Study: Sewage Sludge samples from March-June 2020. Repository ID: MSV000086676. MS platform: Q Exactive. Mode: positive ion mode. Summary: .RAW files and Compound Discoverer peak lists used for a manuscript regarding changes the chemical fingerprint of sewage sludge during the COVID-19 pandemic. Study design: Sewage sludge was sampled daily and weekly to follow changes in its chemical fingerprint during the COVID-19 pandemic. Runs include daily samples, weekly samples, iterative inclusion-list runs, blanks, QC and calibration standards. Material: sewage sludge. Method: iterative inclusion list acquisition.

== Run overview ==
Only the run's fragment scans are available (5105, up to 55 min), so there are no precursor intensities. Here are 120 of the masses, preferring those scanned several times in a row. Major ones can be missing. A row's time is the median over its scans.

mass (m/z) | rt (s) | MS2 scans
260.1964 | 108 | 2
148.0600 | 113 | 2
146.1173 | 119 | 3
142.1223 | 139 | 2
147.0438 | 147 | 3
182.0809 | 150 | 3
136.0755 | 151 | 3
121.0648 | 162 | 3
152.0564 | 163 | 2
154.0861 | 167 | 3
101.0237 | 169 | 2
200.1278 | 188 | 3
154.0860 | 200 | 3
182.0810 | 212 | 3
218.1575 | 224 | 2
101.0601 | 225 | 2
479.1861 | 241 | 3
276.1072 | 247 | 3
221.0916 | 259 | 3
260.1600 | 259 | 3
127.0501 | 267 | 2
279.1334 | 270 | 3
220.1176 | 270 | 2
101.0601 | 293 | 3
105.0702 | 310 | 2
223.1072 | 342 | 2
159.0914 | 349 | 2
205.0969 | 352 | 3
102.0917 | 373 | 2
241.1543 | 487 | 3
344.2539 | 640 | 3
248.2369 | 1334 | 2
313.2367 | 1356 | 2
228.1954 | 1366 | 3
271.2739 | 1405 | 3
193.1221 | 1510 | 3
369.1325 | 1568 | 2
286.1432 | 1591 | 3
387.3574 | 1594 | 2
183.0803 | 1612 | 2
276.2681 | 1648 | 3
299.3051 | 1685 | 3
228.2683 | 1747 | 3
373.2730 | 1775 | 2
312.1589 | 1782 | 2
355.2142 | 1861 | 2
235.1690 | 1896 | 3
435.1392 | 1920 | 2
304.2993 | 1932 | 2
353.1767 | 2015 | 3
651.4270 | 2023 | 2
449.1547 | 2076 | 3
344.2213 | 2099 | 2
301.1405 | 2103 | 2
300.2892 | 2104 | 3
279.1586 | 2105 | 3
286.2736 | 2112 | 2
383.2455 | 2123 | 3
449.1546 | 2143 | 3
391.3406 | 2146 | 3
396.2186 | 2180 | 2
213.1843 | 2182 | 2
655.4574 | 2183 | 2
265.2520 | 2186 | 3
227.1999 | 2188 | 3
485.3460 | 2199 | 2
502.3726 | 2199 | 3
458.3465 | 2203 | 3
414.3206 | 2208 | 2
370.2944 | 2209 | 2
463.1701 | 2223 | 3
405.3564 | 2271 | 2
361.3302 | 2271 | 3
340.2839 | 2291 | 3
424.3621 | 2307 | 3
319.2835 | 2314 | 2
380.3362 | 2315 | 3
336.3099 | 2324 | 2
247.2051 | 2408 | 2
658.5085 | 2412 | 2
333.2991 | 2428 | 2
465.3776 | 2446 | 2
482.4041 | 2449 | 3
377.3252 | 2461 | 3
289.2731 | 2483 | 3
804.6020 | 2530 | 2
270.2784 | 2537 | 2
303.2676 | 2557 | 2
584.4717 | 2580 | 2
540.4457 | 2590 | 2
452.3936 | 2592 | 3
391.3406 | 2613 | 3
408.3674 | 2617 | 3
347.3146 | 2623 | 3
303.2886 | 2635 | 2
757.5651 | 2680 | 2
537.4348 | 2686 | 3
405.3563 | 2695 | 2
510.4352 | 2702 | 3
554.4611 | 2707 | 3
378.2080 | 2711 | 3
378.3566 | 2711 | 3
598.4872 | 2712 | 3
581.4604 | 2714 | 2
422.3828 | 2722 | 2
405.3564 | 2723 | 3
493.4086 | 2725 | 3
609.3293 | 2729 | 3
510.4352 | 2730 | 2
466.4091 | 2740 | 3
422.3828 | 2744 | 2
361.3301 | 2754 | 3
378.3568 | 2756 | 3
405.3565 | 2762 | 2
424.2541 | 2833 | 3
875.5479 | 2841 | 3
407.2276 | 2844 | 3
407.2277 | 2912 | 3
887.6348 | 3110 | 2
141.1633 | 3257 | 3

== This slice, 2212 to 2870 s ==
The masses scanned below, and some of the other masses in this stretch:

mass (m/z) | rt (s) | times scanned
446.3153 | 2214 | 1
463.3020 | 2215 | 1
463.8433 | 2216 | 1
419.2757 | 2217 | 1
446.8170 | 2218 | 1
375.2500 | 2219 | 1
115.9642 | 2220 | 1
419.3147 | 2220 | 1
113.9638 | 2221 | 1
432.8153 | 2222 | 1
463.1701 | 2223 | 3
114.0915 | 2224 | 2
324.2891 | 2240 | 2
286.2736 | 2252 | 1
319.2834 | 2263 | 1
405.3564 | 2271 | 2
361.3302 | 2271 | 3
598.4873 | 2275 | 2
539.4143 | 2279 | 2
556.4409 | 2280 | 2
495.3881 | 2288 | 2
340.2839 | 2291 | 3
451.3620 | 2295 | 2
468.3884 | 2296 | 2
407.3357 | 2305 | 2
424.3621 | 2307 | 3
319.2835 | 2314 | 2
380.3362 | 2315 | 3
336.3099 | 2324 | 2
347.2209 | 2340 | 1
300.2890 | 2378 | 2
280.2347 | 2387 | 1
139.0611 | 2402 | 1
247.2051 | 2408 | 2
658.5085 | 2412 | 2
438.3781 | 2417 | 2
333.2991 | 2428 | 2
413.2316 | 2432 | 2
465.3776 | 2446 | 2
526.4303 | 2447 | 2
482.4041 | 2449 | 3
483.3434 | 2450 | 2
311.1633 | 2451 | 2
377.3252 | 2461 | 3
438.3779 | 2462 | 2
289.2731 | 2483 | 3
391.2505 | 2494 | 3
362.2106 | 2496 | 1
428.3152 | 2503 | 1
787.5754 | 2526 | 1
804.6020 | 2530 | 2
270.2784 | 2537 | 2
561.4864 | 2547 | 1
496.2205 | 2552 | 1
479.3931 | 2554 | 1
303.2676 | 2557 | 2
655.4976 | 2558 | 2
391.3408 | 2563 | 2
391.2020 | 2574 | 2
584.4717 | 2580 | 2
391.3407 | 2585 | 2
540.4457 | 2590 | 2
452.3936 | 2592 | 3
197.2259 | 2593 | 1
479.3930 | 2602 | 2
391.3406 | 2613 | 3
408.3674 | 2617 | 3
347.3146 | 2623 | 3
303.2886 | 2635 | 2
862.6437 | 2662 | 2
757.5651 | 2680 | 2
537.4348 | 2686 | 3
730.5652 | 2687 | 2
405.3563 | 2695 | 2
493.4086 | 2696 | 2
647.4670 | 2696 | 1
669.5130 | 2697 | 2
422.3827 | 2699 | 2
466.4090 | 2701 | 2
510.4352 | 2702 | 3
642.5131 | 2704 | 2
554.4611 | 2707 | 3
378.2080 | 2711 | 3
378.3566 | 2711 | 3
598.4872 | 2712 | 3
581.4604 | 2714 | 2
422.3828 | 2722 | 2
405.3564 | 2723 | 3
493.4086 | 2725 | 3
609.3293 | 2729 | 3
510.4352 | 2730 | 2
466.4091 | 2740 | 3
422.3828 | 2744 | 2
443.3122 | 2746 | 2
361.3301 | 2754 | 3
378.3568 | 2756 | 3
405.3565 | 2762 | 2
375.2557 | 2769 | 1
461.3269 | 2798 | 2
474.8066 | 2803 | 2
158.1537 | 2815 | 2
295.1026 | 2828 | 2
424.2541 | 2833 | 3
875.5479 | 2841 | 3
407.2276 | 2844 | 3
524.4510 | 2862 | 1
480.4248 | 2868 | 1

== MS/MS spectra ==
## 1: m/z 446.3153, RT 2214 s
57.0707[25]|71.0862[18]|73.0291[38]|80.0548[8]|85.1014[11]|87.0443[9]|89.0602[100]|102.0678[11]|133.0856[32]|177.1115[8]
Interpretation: Small ions: 89.0602 C4H9O2+, 87.0443 C4H7O2+, 85.1014 C6H13+.

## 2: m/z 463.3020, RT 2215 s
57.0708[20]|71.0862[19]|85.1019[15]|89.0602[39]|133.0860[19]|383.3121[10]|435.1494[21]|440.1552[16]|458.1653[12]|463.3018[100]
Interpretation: Ion C25H44NaO6+, likely [M+Na]+ of C25H44O6; structure open. This ion alone may not settle the call.
Fragment ions:
57.0708: C4H9+
71.0862: C5H11+
85.1019: C6H13+
463.3018: C25H44NaO6+ precursor

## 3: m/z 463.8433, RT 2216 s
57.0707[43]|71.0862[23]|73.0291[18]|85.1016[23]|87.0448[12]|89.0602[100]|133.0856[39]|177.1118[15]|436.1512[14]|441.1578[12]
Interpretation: Small ions: 89.0602 C4H9O2+, 85.1016 C6H13+.

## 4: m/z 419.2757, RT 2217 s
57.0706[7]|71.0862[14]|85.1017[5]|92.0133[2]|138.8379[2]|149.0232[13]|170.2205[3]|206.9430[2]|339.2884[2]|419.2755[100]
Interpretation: Ion C23H40NaO5+, likely [M+Na]+ of C23H40O5; structure open. This ion alone may not settle the call.
Fragment ions:
57.0706: C4H9+
71.0862: C5H11+
85.1017: C6H13+
149.0232: C8H5O3+
419.2755: C23H40NaO5+ precursor

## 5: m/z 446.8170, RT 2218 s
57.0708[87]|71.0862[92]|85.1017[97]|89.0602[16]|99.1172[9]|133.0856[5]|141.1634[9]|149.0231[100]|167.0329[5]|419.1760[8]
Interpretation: Small ions: 99.1172 C7H15+, 89.0602 C4H9O2+, 85.1017 C6H13+.

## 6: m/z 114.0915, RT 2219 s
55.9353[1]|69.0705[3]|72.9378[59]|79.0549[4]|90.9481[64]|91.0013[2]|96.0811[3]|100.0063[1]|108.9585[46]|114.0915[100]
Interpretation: Ion formula probably C6H12NO+. Some main peaks are unassigned, so the spectrum may be mixed.

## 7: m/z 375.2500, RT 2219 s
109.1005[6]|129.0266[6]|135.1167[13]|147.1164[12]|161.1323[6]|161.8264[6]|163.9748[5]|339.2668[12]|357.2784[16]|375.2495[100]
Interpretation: The ion is C21H36NaO4+. This ion alone may not settle the call.

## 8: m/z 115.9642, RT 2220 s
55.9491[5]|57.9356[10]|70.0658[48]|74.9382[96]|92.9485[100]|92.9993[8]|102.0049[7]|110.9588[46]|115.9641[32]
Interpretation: Likely inorganic or metal-containing ion.

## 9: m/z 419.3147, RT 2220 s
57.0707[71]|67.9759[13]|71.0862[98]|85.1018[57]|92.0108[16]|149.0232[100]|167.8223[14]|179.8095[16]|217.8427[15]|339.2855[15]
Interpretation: Small ions: 149.0232 C8H5O3+, 85.1018 C6H13+, 71.0862 C5H11+.

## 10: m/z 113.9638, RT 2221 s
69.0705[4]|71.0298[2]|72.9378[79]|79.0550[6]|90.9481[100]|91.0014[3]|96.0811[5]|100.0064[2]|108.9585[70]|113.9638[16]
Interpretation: Probably not a sample metabolite as such: iron adduct ion, FeC2H4NO+.

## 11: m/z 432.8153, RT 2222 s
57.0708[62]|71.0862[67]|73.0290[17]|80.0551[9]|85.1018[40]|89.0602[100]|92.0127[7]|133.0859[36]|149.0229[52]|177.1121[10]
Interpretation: Small ions: 133.0859 C6H13O3+, 89.0602 C4H9O2+, 85.1018 C6H13+, 73.0290 C3H5O2+, 71.0862 C5H11+.

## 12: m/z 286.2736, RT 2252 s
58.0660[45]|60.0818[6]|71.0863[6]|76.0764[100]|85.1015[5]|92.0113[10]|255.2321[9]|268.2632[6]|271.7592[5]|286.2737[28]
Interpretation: [M+H]+ of C17H35NO2; a weak lead is N-(2-hydroxypropyl)tetradecanamide, CCCCCCCCCCCCCC(=O)NCC(C)O or something close to it. Likely class: Fatty Acyls.
Chance of each structure for C17H35NO2 [M+H]+:
N-(2-hydroxypropyl)tetradecanamide, CCCCCCCCCCCCCC(=O)NCC(C)O 0.34
other 0.66
Fragment ions:
58.0660: C3H8N+
60.0818: C3H10N+
71.0863: C5H11+
76.0764: C3H10NO+
85.1015: C6H13+
255.2321: C16H31O2+ (loss of CH5N)
268.2632: C17H34NO+ (loss of H2O)
286.2737: C17H36NO2+ precursor

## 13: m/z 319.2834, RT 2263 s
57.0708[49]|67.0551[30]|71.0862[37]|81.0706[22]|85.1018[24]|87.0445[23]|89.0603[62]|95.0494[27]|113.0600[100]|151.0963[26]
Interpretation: Ion C18H39O4+, likely [M+H]+ of C18H38O4; structure open. Likely class: Organooxygen compounds.
Fragment ions:
57.0708: C4H9+
67.0551: C5H7+
71.0862: C5H11+
81.0706: C6H9+
85.1018: C6H13+
87.0445: C4H7O2+
95.0494: C6H7O+
113.0600: C6H9O2+
151.0963: C6H15O4+ (loss of C12H24)

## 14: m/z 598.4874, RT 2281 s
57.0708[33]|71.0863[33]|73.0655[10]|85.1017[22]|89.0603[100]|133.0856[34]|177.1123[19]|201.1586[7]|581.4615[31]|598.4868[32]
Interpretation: Ion C31H68NO9+, likely [M+NH4]+ of C31H64O9; structure open.
Fragment ions:
57.0708: C4H9+
71.0863: C5H11+
73.0655: C4H9O+
85.1017: C6H13+
598.4868: C31H68NO9+ precursor

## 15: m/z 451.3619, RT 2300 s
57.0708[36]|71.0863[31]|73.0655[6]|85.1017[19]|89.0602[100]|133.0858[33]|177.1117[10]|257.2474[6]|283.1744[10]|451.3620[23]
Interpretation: The ion is C24H51O7+. Likely class: Organooxygen compounds.
Fragment ions:
57.0708: C4H9+
71.0863: C5H11+
73.0655: C4H9O+
85.1017: C6H13+
257.2474: C16H33O2+ (loss of C8H18O5)
451.3620: C24H51O7+ precursor

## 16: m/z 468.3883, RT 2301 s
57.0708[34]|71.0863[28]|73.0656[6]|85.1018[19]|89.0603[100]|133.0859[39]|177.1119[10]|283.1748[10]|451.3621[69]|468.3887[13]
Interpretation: [M+NH4]+ of C24H50O7; a weak lead is Hexaethylene glycol monododecyl ether, CCCCCCCCCCCCOCCOCCOCCOCCOCCOCCO or something close to it.
Fragment ions:
57.0708: C4H9+
71.0863: C5H11+
73.0656: C4H9O+
85.1018: C6H13+
468.3887: C24H54NO7+ precursor

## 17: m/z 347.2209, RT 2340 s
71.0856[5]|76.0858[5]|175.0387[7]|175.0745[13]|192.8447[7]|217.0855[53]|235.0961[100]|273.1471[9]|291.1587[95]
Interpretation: Ion C21H31O4+, likely [M+H]+ of C21H30O4; structure open.
Chance of each structure for C21H30O4 [M+H]+:
Deoxyhumulone, CC(C)=CCc1c(O)c(CC=C(C)C)c(O)c(C(=O)CC(C)C)c1O 0.21
deoxyadlupulone, CCC(C)C(=O)c1c(O)c(CC=C(C)C)c(O)c(CC=C(C)C)c1O 0.10
other 0.69
Fragment ions:
71.0856: C5H11+
175.0387: C10H7O3+ (loss of C11H24O)
217.0855: C13H13O3+ (loss of C8H18O)
235.0961: C13H15O4+ (loss of C8H16)

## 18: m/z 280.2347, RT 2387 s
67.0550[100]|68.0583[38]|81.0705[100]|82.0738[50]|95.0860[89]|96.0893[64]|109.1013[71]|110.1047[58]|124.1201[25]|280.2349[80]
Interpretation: The ion is C18H31O2+. Likely class: Fatty Acyls. What was isolated is the M+1 isotope of that ion.

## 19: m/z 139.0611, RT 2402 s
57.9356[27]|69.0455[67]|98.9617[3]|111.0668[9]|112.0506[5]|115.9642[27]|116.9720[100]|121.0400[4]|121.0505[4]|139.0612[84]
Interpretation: Small ions: 112.0506 C4H6N3O+, 111.0668 C4H7N4+.

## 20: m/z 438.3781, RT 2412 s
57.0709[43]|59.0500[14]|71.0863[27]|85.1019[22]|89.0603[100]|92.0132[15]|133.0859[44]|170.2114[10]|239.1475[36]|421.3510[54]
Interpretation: Ion formula probably C23H52NO6+. This ion alone may not settle the call.
Fragment ions:
57.0709: C4H9+
59.0500: C3H7O+
71.0863: C5H11+
85.1019: C6H13+

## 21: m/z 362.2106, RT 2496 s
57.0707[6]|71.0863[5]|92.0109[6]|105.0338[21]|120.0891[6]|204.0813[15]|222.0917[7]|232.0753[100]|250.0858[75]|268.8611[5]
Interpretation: C24H27NO2, seen as [M+H]+; assigned to Octocrylene, CCCCC(CC)COC(=O)C(C#N)=C(c1ccccc1)c1ccccc1.
Chance of each structure for C24H27NO2 [M+H]+:
Octocrylene, CCCCC(CC)COC(=O)C(C#N)=C(c1ccccc1)c1ccccc1 0.93
other 0.07
Fragment ions:
57.0707: C4H9+ (piece *CCCC)
71.0863: C5H11+
105.0338: C7H5O+
204.0813: C15H10N+ (piece *C(C#N)=C(c1ccccc1)c1ccccc1)
222.0917: C15H12NO+ (loss of C9H16O)
232.0753: C16H10NO+ (piece *C(=O)C(C#N)=C(c1ccccc1)c1ccccc1)

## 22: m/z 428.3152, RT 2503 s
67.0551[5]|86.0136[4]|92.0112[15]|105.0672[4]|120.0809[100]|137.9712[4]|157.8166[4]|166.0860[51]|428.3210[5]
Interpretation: Ion C27H42NO3+, likely [M+H]+ of C27H41NO3; structure open.
Fragment ions:
67.0551: C5H7+
120.0809: C8H10N+
166.0860: C9H12NO2+
428.3210: C27H42NO3+ precursor

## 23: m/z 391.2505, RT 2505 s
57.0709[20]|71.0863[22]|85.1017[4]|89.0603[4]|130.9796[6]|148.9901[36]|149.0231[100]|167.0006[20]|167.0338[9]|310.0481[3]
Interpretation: Ion formula probably C20H39O5S+. The call may need more than this one scan.

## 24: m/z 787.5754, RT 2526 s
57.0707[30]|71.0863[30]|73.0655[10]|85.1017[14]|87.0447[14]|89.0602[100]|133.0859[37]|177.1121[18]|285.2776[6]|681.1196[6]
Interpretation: [M+H]+ of C40H82O14; a weak lead is CCCCCCCCCCCCCCOCCOCCOCCOCCOCCOCCOCCOCCOCCOCCOCCOCCOCCO or something close to it.
Chance of each structure for C40H82O14 [M+H]+:
CCCCCCCCCCCCCCOCCOCCOCCOCCOCCOCCOCCOCCOCCOCCOCCOCCOCCO 0.41
other 0.59
Fragment ions:
57.0707: C4H9+
71.0863: C5H11+
73.0655: C4H9O+
85.1017: C6H13+
87.0447: C4H7O2+
89.0602: C4H9O2+
133.0859: C6H13O3+
177.1121: C8H17O4+

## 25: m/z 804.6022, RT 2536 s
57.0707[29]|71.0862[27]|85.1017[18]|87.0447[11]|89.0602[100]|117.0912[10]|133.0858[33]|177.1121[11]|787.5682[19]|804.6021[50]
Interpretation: Appears at about the same time as scan 24, and the two masses fit one molecule, C40H82O14, as [M+H]+ there and [M+NH4]+ here. The ion is then C40H86NO14+.
Chance of each structure for C40H82O14 [M+NH4]+:
CCCCCCCCCCCCCCOCCOCCOCCOCCOCCOCCOCCOCCOCCOCCOCCOCCOCCO 0.51
other 0.49
Fragment ions:
57.0707: C4H9+
71.0862: C5H11+
85.1017: C6H13+
87.0447: C4H7O2+
89.0602: C4H9O2+
117.0912: C6H13O2+
133.0858: C6H13O3+
177.1121: C8H17O4+
804.6021: C40H86NO14+ precursor

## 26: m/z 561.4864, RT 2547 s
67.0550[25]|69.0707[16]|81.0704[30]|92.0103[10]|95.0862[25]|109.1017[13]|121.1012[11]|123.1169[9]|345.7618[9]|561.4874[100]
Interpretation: The ion is C36H65O4+.
Fragment ions:
67.0550: C5H7+
69.0707: C5H9+
81.0704: C6H9+
95.0862: C7H11+
109.1017: C8H13+
121.1012: C9H13+
123.1169: C9H15+
561.4874: C36H65O4+ precursor

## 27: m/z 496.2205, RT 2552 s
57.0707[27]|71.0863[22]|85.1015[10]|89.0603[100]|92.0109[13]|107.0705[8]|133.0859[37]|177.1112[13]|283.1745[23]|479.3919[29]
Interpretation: Small ions: 133.0859 C6H13O3+, 107.0705 C4H11O3+, 89.0603 C4H9O2+, 85.1015 C6H13+.

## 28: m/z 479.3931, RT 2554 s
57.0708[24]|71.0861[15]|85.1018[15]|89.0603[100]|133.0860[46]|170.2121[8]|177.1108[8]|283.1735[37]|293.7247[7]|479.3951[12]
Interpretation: Ion C26H55O7+, likely [M+H]+ of C26H54O7; structure open. Likely class: Organooxygen compounds.
Chance of each structure for C26H54O7 [M+H]+:
3,6,9,12,15,18-Hexaoxadotriacontan-1-ol, CCCCCCCCCCCCCCOCCOCCOCCOCCOCCOCCO 0.29
CCCCCCCCCCCCC(C)OCCOCCOCCOCCOCCOCCO (in silico) 0.05
other 0.66
Fragment ions:
57.0708: C4H9+
71.0861: C5H11+
85.1018: C6H13+
479.3951: C26H55O7+ precursor

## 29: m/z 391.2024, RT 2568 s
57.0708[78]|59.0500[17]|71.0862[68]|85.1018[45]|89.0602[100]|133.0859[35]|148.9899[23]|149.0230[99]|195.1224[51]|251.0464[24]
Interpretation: Ion formula probably C22H32O4P+. The call may need more than this one scan.

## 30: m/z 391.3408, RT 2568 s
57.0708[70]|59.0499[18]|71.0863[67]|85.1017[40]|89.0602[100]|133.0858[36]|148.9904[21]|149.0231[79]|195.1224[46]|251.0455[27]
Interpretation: Ion C22H47O5+, likely [M+H]+ of C22H46O5; structure open.
Chance of each structure for C22H46O5 [M+H]+:
2-[2-[2-(2-tetradecoxyethoxy)ethoxy]ethoxy]ethanol, CCCCCCCCCCCCCCOCCOCCOCCOCCO 0.46
other 0.54
Fragment ions:
57.0708: C4H9+
59.0499: C3H7O+
71.0863: C5H11+
85.1017: C6H13+
195.1224: C8H19O5+ (loss of C14H28)

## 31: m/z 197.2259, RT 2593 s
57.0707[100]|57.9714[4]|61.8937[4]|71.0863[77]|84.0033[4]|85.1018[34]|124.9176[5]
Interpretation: The ion is C14H29+.
Chance of each structure for C14H30O [M+H-H2O]+:
tetradecan-1-ol, CCCCCCCCCCCCCCO 0.25
other 0.75
Fragment ions:
57.0707: C4H9+ (loss of C10H20)
71.0863: C5H11+ (loss of C9H18)
85.1018: C6H13+ (loss of C8H16)

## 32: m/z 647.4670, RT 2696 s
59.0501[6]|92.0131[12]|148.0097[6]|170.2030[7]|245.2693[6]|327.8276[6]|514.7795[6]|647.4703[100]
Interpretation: Ion formula probably C33H68NaO10+. This ion alone may not settle the call.

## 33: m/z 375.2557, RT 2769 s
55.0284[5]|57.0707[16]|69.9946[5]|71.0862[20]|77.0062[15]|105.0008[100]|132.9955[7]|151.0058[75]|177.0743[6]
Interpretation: Ion C20H39O4S+, likely [M+H]+ of C20H38O4S; structure open.
Fragment ions:
57.0707: C4H9+
71.0862: C5H11+
77.0062: C2H5OS+
105.0008: C3H5O2S+
132.9955: C4H5O3S+
151.0058: C4H7O4S+
177.0743: C11H13S+

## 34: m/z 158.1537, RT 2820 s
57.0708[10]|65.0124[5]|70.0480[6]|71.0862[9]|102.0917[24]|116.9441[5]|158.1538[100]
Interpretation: Ion C9H20NO+, likely [M+H]+ of C9H19NO; structure open.
Chance of each structure for C9H19NO [M+H]+:
N,N-dibutylformamide, CCCCN(C=O)CCCC 0.11
N-tert-butyl-2,2-dimethylpropanamide, CC(C)(C)NC(=O)C(C)(C)C 0.06
other 0.83
Fragment ions:
57.0708: C4H9+ (loss of C5H11NO)
71.0862: C5H11+ (loss of C4H9NO)
102.0917: C5H12NO+ (loss of C4H8)
158.1538: C9H20NO+ precursor

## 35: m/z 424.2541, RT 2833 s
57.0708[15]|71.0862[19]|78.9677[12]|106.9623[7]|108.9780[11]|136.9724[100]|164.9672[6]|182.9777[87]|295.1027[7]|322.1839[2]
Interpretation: Ion C20H42NO4S2+, likely [M+NH4]+ of C20H38O4S2; structure open.
Chance of each structure for C20H38O4S2 [M+NH4]+:
CCCCC(CC)COC(=O)CSSCC(=O)OCC(CC)CCCC 0.21
CC(C)CCCCCOC(=O)CSSCC(=O)OCCCCCC(C)C 0.07
octyl 2-[(2-octoxy-2-oxoethyl)disulfanyl]acetate, CCCCCCCCOC(=O)CSSCC(=O)OCCCCCCCC 0.04
CCCCCC(CC)OC(=O)CSSCC(=O)OC(CC)CCCCC 0.04
other 0.64
Fragment ions:
57.0708: C4H9+
71.0862: C5H11+
78.9677: CH3S2+
106.9623: C2H3OS2+
108.9780: C2H5OS2+
136.9724: C3H5O2S2+
164.9672: C4H5O3S2+
182.9777: C4H7O4S2+

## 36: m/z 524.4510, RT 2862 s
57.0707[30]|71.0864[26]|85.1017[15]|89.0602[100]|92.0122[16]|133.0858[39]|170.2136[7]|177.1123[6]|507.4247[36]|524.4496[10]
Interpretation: [M+NH4]+ of C28H58O7; a weak lead is CCCCCCCCCCCCCCCCOCCOCCOCCOCCOCCOCCO or something close to it.
Fragment ions:
57.0707: C4H9+
71.0864: C5H11+
85.1017: C6H13+
524.4496: C28H62NO7+ precursor

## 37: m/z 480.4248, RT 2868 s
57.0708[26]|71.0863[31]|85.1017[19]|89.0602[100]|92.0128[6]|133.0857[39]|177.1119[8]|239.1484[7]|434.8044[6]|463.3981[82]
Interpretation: Ion C26H58NO6+, likely [M+NH4]+ of C26H54O6; structure open. Likely class: Organooxygen compounds.
Chance of each structure for C26H54O6 [M+NH4]+:
2-[2-[2-[2-(2-hexadecoxyethoxy)ethoxy]ethoxy]ethoxy]ethanol, CCCCCCCCCCCCCCCCOCCOCCOCCOCCOCCO 0.48
other 0.52
Fragment ions:
57.0708: C4H9+
71.0863: C5H11+
85.1017: C6H13+

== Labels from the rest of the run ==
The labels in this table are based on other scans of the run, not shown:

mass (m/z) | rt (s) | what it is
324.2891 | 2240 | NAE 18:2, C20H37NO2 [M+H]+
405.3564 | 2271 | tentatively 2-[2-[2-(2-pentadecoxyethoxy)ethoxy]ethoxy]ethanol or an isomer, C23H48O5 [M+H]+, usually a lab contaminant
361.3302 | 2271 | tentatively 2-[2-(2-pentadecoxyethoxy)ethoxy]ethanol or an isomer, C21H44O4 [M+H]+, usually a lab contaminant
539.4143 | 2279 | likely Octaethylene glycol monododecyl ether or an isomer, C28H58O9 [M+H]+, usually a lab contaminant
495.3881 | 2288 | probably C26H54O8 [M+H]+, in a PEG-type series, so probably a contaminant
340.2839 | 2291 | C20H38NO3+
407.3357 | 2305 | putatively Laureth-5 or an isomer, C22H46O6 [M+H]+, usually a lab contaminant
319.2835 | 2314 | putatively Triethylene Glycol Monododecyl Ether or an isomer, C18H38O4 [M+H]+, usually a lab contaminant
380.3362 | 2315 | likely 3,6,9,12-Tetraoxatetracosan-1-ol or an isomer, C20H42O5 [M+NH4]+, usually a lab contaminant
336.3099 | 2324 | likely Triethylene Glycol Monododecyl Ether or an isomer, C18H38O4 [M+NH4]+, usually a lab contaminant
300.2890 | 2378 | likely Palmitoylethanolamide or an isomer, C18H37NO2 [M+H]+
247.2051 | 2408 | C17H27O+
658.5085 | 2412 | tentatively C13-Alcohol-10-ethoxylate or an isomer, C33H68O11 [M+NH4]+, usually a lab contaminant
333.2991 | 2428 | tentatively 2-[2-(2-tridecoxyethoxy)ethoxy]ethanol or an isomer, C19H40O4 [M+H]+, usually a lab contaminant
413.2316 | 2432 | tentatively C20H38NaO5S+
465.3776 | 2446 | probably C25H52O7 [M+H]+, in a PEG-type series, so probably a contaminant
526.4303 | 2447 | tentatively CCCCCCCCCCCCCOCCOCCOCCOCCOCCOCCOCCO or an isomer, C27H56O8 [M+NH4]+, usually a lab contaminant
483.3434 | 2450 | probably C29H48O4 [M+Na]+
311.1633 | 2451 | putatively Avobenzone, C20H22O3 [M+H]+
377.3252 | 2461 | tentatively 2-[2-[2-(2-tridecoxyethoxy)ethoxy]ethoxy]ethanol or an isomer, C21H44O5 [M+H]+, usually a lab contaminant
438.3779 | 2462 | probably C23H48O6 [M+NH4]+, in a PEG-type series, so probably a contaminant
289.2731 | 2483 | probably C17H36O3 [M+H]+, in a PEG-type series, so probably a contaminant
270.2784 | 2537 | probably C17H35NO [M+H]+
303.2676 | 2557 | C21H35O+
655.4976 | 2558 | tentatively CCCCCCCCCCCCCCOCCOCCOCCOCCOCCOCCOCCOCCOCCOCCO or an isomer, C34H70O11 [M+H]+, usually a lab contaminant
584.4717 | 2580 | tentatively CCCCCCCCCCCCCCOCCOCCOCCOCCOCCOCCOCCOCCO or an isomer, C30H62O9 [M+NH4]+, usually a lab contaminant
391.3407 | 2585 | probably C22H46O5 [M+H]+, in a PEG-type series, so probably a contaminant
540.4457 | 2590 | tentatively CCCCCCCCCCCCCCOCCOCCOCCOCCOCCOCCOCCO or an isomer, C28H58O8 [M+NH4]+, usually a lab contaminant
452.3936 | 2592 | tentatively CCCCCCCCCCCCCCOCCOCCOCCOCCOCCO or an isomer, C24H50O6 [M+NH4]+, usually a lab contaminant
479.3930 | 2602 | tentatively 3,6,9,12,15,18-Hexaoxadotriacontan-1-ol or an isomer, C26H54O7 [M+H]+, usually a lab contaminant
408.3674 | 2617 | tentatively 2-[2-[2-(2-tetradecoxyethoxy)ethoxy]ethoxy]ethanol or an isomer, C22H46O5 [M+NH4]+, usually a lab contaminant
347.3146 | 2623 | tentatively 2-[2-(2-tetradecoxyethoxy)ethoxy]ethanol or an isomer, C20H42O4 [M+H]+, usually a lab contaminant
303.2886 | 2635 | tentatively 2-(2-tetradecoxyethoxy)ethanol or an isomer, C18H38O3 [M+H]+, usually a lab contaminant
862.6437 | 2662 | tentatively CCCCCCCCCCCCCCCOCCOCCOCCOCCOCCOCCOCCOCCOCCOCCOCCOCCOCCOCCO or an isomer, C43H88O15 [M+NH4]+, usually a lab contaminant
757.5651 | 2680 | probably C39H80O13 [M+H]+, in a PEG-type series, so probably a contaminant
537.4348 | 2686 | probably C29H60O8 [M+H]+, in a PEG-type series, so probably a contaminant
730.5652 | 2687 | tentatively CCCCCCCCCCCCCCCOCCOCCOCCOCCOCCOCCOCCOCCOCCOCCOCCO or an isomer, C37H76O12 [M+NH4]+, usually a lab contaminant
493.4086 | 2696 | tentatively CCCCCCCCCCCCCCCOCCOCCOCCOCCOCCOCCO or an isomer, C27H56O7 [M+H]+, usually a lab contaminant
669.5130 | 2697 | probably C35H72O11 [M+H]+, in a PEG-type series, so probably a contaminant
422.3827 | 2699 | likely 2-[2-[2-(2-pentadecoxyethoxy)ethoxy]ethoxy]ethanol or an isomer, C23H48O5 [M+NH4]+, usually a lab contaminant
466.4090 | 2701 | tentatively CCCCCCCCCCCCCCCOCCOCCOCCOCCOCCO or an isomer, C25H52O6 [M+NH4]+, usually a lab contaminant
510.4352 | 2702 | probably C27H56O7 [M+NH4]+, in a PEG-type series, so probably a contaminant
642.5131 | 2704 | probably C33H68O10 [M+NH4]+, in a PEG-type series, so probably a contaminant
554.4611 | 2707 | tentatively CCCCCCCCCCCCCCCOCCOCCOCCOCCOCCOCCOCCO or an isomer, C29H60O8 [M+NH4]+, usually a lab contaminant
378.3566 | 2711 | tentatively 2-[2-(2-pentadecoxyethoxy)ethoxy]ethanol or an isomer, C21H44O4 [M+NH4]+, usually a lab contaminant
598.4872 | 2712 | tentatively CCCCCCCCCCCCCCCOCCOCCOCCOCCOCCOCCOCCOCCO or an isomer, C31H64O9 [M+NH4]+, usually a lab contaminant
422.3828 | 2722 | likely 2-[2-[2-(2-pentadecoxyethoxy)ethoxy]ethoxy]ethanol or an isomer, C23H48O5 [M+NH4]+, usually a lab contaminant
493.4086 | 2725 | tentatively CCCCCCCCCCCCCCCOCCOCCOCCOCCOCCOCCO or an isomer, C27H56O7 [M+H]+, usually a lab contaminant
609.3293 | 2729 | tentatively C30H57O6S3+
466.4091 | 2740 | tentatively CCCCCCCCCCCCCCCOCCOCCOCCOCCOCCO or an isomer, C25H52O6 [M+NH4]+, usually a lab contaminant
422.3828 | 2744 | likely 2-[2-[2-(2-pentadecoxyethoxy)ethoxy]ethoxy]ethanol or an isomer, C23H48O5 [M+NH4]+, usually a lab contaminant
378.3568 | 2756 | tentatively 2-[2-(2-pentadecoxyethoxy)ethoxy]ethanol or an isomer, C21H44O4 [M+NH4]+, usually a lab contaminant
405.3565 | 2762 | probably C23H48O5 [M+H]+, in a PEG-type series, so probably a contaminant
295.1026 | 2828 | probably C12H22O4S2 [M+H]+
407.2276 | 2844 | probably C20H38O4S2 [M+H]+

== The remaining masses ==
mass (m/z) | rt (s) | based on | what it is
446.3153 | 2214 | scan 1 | unknown
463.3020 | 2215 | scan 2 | probably C25H44O6 [M+Na]+
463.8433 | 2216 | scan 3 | unknown
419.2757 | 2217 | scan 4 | probably C23H40O5 [M+Na]+
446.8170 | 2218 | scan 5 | unknown
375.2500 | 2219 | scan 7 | probably C21H36NaO4+
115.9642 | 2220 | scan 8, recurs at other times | probably an inorganic or metal-containing ion (perhaps background, or a peak's tail)
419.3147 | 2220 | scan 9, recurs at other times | unknown (perhaps background, or a peak's tail)
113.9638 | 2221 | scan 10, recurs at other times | probably an iron adduct ion (perhaps background, or a peak's tail)
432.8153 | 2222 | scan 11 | unknown
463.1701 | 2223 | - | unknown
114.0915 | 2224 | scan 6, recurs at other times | tentatively C6H12NO+ (the spectrum may be mixed) (perhaps background, or a peak's tail)
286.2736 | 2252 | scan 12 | tentatively N-(2-hydroxypropyl)tetradecanamide or an isomer, C17H35NO2 [M+H]+, usually a lab contaminant
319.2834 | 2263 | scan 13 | probably C18H38O4 [M+H]+, in a PEG-type series, so probably a contaminant
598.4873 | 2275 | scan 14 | probably C31H64O9 [M+NH4]+
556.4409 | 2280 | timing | probably [M+NH4]+ of the molecule that gives 539.4143 (likely Octaethylene glycol monododecyl ether or an isomer), usually a lab contaminant
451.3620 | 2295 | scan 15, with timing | probably [M+H]+ of the molecule that gives 468.3884 (tentatively Hexaethylene glycol monododecyl ether or an isomer), usually a lab contaminant
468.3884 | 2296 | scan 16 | tentatively Hexaethylene glycol monododecyl ether or an isomer, C24H50O7 [M+NH4]+, usually a lab contaminant
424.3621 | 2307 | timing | probably [M+NH4]+ of the molecule that gives 407.3357 (putatively Laureth-5 or an isomer), usually a lab contaminant
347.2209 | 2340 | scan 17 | probably C21H30O4 [M+H]+
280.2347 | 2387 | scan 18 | perhaps an isotope peak of C18H31O2+
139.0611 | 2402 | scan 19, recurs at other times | unknown (perhaps background, or a peak's tail)
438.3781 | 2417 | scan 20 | tentatively C23H52NO6+, in a PEG-type series, so probably a contaminant
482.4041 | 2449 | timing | probably [M+NH4]+ of the molecule that gives 465.3776 (C25H52O7), in a PEG-type series, so probably a contaminant
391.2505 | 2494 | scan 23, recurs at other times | tentatively C20H39O5S+ (perhaps background, or a peak's tail)
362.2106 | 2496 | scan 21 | Octocrylene, C24H27NO2 [M+H]+, usually a lab contaminant
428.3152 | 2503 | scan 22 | probably C27H41NO3 [M+H]+
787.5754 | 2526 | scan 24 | tentatively CCCCCCCCCCCCCCOCCOCCOCCOCCOCCOCCOCCOCCOCCOCCOCCOCCOCCO or an isomer, C40H82O14 [M+H]+, usually a lab contaminant
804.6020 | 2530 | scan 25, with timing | probably [M+NH4]+ of the molecule that gives 787.5754 (C40H82O14), usually a lab contaminant
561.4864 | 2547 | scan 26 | C36H65O4+
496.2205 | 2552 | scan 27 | unknown
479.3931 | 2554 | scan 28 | probably C26H54O7 [M+H]+, in a PEG-type series, so probably a contaminant
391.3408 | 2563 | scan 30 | probably C22H46O5 [M+H]+, in a PEG-type series, so probably a contaminant
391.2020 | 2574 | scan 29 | tentatively C22H32O4P+
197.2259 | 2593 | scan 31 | C14H29+
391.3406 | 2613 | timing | probably [M+H]+ of the molecule that gives 408.3674 (C22H46O5), usually a lab contaminant
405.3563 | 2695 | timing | probably [M+H]+ of the molecule that gives 422.3827 (C23H48O5), usually a lab contaminant
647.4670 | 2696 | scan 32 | tentatively C33H68NaO10+
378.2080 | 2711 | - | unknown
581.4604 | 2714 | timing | probably [M+H]+ of the molecule that gives 598.4872 (tentatively CCCCCCCCCCCCCCCOCCOCCOCCOCCOCCOCCOCCOCCO or an isomer), usually a lab contaminant
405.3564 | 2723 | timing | probably [M+H]+ of the molecule that gives 422.3828 (C23H48O5), usually a lab contaminant
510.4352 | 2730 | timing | probably [M+NH4]+ of the molecule that gives 493.4086 (tentatively CCCCCCCCCCCCCCCOCCOCCOCCOCCOCCOCCO or an isomer), usually a lab contaminant
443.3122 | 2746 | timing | probably [M+K]+ of the molecule that gives 422.3828 (C23H48O5), usually a lab contaminant
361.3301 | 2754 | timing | probably [M+H]+ of the molecule that gives 378.3568 (tentatively 2-[2-(2-pentadecoxyethoxy)ethoxy]ethanol or an isomer), usually a lab contaminant
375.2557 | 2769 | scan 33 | probably C20H38O4S [M+H]+
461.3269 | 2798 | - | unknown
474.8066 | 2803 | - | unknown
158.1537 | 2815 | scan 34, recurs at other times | probably C9H19NO [M+H]+ (perhaps background, or a peak's tail)
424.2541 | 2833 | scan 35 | probably C20H38O4S2 [M+NH4]+
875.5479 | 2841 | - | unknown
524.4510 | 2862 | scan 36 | tentatively CCCCCCCCCCCCCCCCOCCOCCOCCOCCOCCOCCO or an isomer, C28H58O7 [M+NH4]+, usually a lab contaminant
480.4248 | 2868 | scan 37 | probably C26H54O6 [M+NH4]+

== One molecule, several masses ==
- At 2279 s, 2 masses probably come from one molecule, likely Octaethylene glycol monododecyl ether or an isomer (C28H58O9), usually a lab contaminant: 539.4143 [M+H]+ and 556.4409 [M+NH4]+.
- At 2296 s, 2 masses probably come from one molecule, tentatively Hexaethylene glycol monododecyl ether or an isomer (C24H50O7), usually a lab contaminant: 468.3884 [M+NH4]+ and 451.3620 [M+H]+.
- At 2305 s, 2 masses probably come from one molecule, putatively Laureth-5 or an isomer (C22H46O6), usually a lab contaminant: 407.3357 [M+H]+ and 424.3621 [M+NH4]+.
- At 2446 s, 2 masses probably come from one molecule, C25H52O7, in a PEG-type series, so probably a contaminant: 465.3776 [M+H]+ and 482.4041 [M+NH4]+.
- At 2526 s, 2 masses probably come from one molecule, tentatively CCCCCCCCCCCCCCOCCOCCOCCOCCOCCOCCOCCOCCOCCOCCOCCOCCOCCO or an isomer (C40H82O14), usually a lab contaminant: 787.5754 [M+H]+ and 804.6020 [M+NH4]+.
- At 2617 s, 2 masses probably come from one molecule, tentatively 2-[2-[2-(2-tetradecoxyethoxy)ethoxy]ethoxy]ethanol or an isomer (C22H46O5), usually a lab contaminant: 408.3674 [M+NH4]+ and 391.3406 [M+H]+.
- At 2699 s, 2 masses probably come from one molecule, likely 2-[2-[2-(2-pentadecoxyethoxy)ethoxy]ethoxy]ethanol or an isomer (C23H48O5), usually a lab contaminant: 422.3827 [M+NH4]+ and 405.3563 [M+H]+.
- At 2712 s, 2 masses probably come from one molecule, tentatively CCCCCCCCCCCCCCCOCCOCCOCCOCCOCCOCCOCCOCCO or an isomer (C31H64O9), usually a lab contaminant: 598.4872 [M+NH4]+ and 581.4604 [M+H]+.
- At 2722 s, 2 masses probably come from one molecule, likely 2-[2-[2-(2-pentadecoxyethoxy)ethoxy]ethoxy]ethanol or an isomer (C23H48O5), usually a lab contaminant: 422.3828 [M+NH4]+ and 405.3564 [M+H]+.
- At 2725 s, 2 masses probably come from one molecule, tentatively CCCCCCCCCCCCCCCOCCOCCOCCOCCOCCOCCO or an isomer (C27H56O7), usually a lab contaminant: 493.4086 [M+H]+ and 510.4352 [M+NH4]+.
- At 2744 s, 2 masses probably come from one molecule, likely 2-[2-[2-(2-pentadecoxyethoxy)ethoxy]ethoxy]ethanol or an isomer (C23H48O5), usually a lab contaminant: 422.3828 [M+NH4]+ and 443.3122 [M+K]+.
- At 2756 s, 2 masses probably come from one molecule, tentatively 2-[2-(2-pentadecoxyethoxy)ethoxy]ethanol or an isomer (C21H44O4), usually a lab contaminant: 378.3568 [M+NH4]+ and 361.3301 [M+H]+.